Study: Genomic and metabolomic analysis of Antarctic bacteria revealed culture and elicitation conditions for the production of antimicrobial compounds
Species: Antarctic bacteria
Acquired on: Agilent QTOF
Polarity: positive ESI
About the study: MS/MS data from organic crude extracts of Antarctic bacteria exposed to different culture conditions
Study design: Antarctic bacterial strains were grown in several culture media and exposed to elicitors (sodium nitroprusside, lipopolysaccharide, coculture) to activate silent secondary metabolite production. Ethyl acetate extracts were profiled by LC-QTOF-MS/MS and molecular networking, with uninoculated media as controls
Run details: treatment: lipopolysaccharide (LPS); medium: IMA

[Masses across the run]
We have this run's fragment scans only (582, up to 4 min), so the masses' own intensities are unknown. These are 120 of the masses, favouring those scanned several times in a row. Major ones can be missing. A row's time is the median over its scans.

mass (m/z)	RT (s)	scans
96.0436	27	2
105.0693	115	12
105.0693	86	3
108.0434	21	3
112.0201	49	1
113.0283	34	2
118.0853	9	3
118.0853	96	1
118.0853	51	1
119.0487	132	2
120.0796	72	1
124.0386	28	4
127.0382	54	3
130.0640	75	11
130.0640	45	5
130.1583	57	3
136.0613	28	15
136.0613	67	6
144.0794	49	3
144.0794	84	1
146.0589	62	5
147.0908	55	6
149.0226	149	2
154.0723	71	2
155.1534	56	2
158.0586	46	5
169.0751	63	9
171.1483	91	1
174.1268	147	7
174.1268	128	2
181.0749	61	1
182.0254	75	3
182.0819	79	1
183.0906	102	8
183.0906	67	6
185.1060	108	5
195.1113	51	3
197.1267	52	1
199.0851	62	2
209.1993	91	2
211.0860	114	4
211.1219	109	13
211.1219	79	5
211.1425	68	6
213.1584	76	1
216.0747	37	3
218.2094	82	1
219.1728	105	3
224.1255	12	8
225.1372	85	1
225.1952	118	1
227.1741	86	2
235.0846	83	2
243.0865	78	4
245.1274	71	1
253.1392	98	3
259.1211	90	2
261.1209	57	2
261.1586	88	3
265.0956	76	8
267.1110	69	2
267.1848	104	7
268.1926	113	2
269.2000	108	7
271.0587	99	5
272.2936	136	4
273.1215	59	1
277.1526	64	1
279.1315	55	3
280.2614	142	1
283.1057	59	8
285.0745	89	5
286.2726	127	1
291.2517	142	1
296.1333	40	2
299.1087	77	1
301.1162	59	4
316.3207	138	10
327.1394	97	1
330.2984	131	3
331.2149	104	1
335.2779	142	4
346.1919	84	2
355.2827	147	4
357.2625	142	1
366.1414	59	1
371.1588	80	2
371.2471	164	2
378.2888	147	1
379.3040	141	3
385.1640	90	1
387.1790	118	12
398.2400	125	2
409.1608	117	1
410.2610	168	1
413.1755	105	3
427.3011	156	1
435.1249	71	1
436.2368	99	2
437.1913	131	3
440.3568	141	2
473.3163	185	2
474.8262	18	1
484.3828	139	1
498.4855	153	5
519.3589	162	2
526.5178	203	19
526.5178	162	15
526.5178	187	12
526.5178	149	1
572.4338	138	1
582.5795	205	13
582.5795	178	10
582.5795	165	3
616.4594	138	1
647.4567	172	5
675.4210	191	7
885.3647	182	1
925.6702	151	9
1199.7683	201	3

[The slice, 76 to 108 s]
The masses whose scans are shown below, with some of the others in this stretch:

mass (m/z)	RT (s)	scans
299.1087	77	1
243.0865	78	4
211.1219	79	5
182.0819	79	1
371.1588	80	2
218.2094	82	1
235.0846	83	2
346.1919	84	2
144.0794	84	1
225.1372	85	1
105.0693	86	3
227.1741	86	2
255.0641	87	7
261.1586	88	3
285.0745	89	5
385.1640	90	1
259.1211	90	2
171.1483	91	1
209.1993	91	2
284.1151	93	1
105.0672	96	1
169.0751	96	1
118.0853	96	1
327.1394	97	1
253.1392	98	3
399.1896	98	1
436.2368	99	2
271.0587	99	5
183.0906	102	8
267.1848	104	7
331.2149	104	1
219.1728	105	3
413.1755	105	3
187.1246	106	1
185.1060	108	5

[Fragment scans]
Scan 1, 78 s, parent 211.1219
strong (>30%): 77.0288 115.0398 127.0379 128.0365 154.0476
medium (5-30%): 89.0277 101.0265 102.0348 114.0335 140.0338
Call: The ion is C14H15N2+. This scan alone may not settle the call. Much of the strong signal is not assigned to this ion.

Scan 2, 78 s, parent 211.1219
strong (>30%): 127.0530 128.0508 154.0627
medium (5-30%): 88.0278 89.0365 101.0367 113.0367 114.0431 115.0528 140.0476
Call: Best ion formula, uncertain: C14H15N2+. This scan alone may not settle the call.

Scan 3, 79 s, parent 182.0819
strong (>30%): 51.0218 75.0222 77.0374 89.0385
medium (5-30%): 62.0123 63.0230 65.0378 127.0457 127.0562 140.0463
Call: By mass alone: 89.0385 C7H5+, 63.0230 C5H3+. Tentative formulas, best first: C9H12NO3+, score 0.39. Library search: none.

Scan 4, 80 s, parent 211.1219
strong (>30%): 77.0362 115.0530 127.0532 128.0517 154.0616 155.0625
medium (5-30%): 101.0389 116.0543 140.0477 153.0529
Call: Best ion formula, uncertain: C14H15N2+. This scan alone may not settle the call. Much of the strong signal is not assigned to this ion.

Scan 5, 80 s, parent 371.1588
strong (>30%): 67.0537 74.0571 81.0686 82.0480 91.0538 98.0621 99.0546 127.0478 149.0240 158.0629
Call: Best ion formula, uncertain: C20H23N2O5+.
Peaks: 67.0537 = C5H7+; 81.0686 = C6H9+; 91.0538 = C7H7+; 99.0546 = C4H7N2O+; 149.0240 = C8H5O3+

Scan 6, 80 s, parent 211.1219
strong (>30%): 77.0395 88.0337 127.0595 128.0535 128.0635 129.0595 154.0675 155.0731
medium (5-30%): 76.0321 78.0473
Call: Best ion formula, uncertain: C14H15N2+. This scan alone may not settle the call. Much of the strong signal is not assigned to this ion.

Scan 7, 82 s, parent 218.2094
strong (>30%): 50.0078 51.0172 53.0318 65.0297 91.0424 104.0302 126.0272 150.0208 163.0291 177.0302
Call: Best ion formula, uncertain: C12H28NO2+. This scan alone may not settle the call. Much of the strong signal is not assigned to this ion.

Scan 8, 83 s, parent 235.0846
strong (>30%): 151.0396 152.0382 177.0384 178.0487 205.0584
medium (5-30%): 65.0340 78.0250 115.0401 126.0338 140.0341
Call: Best ion formula, uncertain: C15H11N2O+. This scan alone may not settle the call. Much of the strong signal is not assigned to this ion.

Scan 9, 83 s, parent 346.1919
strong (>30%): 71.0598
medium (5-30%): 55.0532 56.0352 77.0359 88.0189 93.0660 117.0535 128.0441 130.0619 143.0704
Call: By mass alone: 117.0535 C5H9O3+, 71.0598 C3H7N2+, 55.0532 C4H7+. No confident formula. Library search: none.

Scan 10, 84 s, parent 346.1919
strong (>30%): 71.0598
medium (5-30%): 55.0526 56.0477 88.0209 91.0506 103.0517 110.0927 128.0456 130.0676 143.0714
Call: By mass alone: 71.0598 C3H7N2+, 56.0477 C3H6N+, 55.0526 C4H7+. No confident formula. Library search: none.

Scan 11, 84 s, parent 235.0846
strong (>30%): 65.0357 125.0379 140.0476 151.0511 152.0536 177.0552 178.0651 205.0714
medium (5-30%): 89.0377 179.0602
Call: Likely formula C15H10N2O ([M+H]+, ion C15H11N2O+).

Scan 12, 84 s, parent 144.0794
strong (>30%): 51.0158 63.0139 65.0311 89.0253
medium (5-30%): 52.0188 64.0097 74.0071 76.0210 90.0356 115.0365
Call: The ion is C10H10N+. This scan alone may not settle the call. Much of the strong signal is not assigned to this ion.

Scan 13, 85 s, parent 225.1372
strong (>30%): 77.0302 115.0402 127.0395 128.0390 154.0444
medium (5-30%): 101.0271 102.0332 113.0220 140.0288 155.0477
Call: The ion is C15H17N2+. This scan alone may not settle the call. Much of the strong signal is not assigned to this ion.

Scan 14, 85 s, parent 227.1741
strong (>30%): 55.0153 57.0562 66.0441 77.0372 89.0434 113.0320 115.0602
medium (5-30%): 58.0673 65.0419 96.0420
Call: Best ion formula, uncertain: C12H23N2O2+. This scan alone may not settle the call. Much of the strong signal is not assigned to this ion.

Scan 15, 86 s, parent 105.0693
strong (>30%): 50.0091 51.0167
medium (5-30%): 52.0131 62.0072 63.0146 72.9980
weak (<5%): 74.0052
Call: The ion is C8H9+. Much of the strong signal is not assigned to this ion.

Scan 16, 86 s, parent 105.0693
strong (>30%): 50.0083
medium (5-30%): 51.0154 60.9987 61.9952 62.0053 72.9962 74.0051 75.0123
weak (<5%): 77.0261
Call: The ion is C8H9+. Much of the strong signal is not assigned to this ion.

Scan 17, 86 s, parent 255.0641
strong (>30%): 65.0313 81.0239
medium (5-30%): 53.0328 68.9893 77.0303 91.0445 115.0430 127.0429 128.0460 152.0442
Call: The ion is C15H11O4+. This scan alone may not settle the call. Much of the strong signal is not assigned to this ion.

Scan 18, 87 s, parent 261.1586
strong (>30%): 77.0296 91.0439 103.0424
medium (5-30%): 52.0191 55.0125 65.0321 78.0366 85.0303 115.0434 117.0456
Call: Best ion formula, uncertain: C15H21N2O2+. This scan alone may not settle the call. Much of the strong signal is not assigned to this ion.

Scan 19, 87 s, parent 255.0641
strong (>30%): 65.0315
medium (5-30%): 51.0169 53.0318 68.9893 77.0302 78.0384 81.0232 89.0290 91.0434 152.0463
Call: The ion is C15H11O4+. This scan alone may not settle the call. Much of the strong signal is not assigned to this ion.

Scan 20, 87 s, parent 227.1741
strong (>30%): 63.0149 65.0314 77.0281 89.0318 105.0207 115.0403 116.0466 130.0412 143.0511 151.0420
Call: Best ion formula, uncertain: C12H23N2O2+. This scan alone may not settle the call. Much of the strong signal is not assigned to this ion.

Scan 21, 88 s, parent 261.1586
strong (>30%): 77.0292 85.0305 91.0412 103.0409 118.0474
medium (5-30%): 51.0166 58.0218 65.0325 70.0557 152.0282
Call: Best ion formula, uncertain: C15H21N2O2+. This scan alone may not settle the call. Much of the strong signal is not assigned to this ion.

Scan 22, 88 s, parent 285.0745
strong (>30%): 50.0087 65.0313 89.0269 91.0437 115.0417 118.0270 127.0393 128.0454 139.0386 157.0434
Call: The ion is C16H13O5+. This scan alone may not settle the call. Much of the strong signal is not assigned to this ion.

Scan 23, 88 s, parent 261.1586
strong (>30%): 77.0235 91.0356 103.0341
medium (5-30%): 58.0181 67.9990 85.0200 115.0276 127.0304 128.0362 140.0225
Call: Best ion formula, uncertain: C15H21N2O2+. This scan alone may not settle the call. Much of the strong signal is not assigned to this ion.

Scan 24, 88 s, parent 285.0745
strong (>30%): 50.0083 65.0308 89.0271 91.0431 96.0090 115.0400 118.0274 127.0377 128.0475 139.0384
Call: The ion is C16H13O5+. This scan alone may not settle the call. Much of the strong signal is not assigned to this ion.

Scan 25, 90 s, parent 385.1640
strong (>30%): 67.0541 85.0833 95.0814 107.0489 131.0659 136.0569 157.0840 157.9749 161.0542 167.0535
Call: No confident formula. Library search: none.

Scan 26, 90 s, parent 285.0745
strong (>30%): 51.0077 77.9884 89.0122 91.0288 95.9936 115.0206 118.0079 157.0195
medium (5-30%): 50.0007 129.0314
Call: The ion is C16H13O5+. This scan alone may not settle the call. Much of the strong signal is not assigned to this ion.

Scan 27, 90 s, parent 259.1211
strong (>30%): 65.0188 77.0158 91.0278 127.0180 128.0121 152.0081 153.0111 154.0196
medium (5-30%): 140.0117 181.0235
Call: The ion is C18H15N2+. This scan alone may not settle the call. Much of the strong signal is not assigned to this ion.

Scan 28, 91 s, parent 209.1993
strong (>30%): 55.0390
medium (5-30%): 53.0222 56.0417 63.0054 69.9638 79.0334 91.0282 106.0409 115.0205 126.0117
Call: Best ion formula, uncertain: C13H25N2+. This scan alone may not settle the call. Much of the strong signal is not assigned to this ion.

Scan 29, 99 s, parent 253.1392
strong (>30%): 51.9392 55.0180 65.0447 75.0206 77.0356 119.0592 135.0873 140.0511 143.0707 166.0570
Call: By mass alone: 55.0180 C3H3O+. No confident formula. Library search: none.

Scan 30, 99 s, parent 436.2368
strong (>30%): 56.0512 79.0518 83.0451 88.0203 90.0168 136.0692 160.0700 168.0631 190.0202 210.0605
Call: No confident formula. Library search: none.

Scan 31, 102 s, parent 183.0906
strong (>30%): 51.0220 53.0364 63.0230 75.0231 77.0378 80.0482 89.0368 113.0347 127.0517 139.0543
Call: Likely formula C12H10N2 ([M+H]+, ion C12H11N2+). This scan alone may not settle the call.
Peaks: 51.0220 = C4H3+; 63.0230 = C5H3+; 77.0378 = C6H5+; 80.0482 = C5H6N+; 89.0368 = C7H5+ (loss of C5H6N2); 139.0543 = C11H7+ (loss of CH4N2)
Ranked candidates for C12H10N2 [M+H]+: 5,10-dihydrophenazine, c1ccc2c(c1)Nc1ccccc1N2, p=20%; other, p=80%

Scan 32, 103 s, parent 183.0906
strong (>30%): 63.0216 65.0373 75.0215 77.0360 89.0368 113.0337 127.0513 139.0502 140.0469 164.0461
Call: The ion is C12H11N2+. This scan alone may not settle the call. Much of the strong signal is not assigned to this ion.

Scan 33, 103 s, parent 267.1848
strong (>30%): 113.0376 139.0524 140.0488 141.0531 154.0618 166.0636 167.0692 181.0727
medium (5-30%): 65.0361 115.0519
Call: Reads as calcium adduct ion (CaC14H29NO+).

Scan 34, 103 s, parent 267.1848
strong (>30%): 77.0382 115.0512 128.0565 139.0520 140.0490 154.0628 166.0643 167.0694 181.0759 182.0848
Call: Reads as calcium adduct ion (CaC14H29NO+).

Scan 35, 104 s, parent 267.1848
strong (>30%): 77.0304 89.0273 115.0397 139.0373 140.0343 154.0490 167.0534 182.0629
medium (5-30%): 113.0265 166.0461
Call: Best ion formula, uncertain: C18H23N2+. This scan alone may not settle the call. Much of the strong signal is not assigned to this ion.

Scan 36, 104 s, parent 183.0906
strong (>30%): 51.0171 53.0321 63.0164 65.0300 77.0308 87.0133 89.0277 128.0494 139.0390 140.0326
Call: The ion is C12H11N2+. This scan alone may not settle the call. Much of the strong signal is not assigned to this ion.

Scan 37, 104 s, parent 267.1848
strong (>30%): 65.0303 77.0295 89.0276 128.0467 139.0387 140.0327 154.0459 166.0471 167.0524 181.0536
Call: Best ion formula, uncertain: C18H23N2+. This scan alone may not settle the call. Much of the strong signal is not assigned to this ion.

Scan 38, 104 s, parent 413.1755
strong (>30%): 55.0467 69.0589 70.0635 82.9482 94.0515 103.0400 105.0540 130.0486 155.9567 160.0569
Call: By mass alone: 105.0540 C4H9O3+, 70.0635 C4H8N+. No confident formula. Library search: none.

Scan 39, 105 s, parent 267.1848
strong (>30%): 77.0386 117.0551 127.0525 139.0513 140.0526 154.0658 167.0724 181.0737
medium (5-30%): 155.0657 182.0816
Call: Reads as calcium adduct ion (CaC14H29NO+).

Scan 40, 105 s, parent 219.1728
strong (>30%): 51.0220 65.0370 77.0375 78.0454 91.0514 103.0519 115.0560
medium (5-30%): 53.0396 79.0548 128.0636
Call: The ion is C15H23O+.
Peaks: 51.0220 = C4H3+; 53.0396 = C4H5+; 65.0370 = C5H5+; 77.0375 = C6H5+; 79.0548 = C6H7+

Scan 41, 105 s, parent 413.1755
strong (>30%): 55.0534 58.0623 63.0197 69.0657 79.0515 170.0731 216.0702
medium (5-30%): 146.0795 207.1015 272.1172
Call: By mass alone: 146.0795 C6H12NO3+, 55.0534 C4H7+. No confident formula. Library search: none.

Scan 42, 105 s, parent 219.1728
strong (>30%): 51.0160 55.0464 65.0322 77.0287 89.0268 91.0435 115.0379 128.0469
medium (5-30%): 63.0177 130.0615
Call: The ion is C15H23O+. This scan alone may not settle the call. Much of the strong signal is not assigned to this ion.

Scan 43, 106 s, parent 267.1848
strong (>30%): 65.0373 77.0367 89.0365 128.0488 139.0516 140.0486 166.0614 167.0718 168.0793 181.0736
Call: The ion is C18H23N2+. This scan alone may not settle the call.
Peaks: 65.0373 = C5H5+; 128.0488 = C9H6N+; 140.0486 = C10H6N+; 168.0793 = C12H10N+ (loss of C6H13N); 181.0736 = C12H9N2+ (loss of C6H14)

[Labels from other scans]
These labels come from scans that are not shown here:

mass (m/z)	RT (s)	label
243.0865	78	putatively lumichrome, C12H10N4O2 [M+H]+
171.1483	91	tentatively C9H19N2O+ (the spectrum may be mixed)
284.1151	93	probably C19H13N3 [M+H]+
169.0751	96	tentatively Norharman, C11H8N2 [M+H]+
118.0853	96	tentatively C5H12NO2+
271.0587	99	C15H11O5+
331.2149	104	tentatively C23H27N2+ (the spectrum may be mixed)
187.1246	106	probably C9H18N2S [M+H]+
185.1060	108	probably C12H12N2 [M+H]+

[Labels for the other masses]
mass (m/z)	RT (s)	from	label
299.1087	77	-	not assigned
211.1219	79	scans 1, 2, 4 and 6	probably C14H15N2+ (the spectrum may be mixed)
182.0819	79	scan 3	not assigned
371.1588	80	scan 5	tentatively C20H23N2O5+
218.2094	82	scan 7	tentatively C12H28NO2+ (the spectrum may be mixed)
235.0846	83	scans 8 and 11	probably C15H10N2O [M+H]+
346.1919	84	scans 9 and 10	not assigned
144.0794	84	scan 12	probably C10H10N+ (the spectrum may be mixed)
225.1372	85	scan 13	probably C15H17N2+ (the spectrum may be mixed)
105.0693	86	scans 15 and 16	probably C8H9+ (the spectrum may be mixed)
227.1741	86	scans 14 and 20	tentatively C12H23N2O2+ (the spectrum may be mixed)
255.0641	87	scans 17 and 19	probably C15H11O4+ (the spectrum may be mixed)
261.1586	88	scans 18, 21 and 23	tentatively C15H21N2O2+ (the spectrum may be mixed)
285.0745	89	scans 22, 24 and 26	probably C16H13O5+ (the spectrum may be mixed)
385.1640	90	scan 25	not assigned
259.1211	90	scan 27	probably C18H15N2+ (the spectrum may be mixed)
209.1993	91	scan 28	tentatively C13H25N2+ (the spectrum may be mixed)
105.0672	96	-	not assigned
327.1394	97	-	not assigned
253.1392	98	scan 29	not assigned
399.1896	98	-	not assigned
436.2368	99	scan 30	not assigned
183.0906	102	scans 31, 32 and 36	probably C12H10N2 [M+H]+
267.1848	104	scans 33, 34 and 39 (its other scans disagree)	probably a calcium adduct ion
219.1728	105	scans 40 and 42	C15H23O+
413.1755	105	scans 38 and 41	not assigned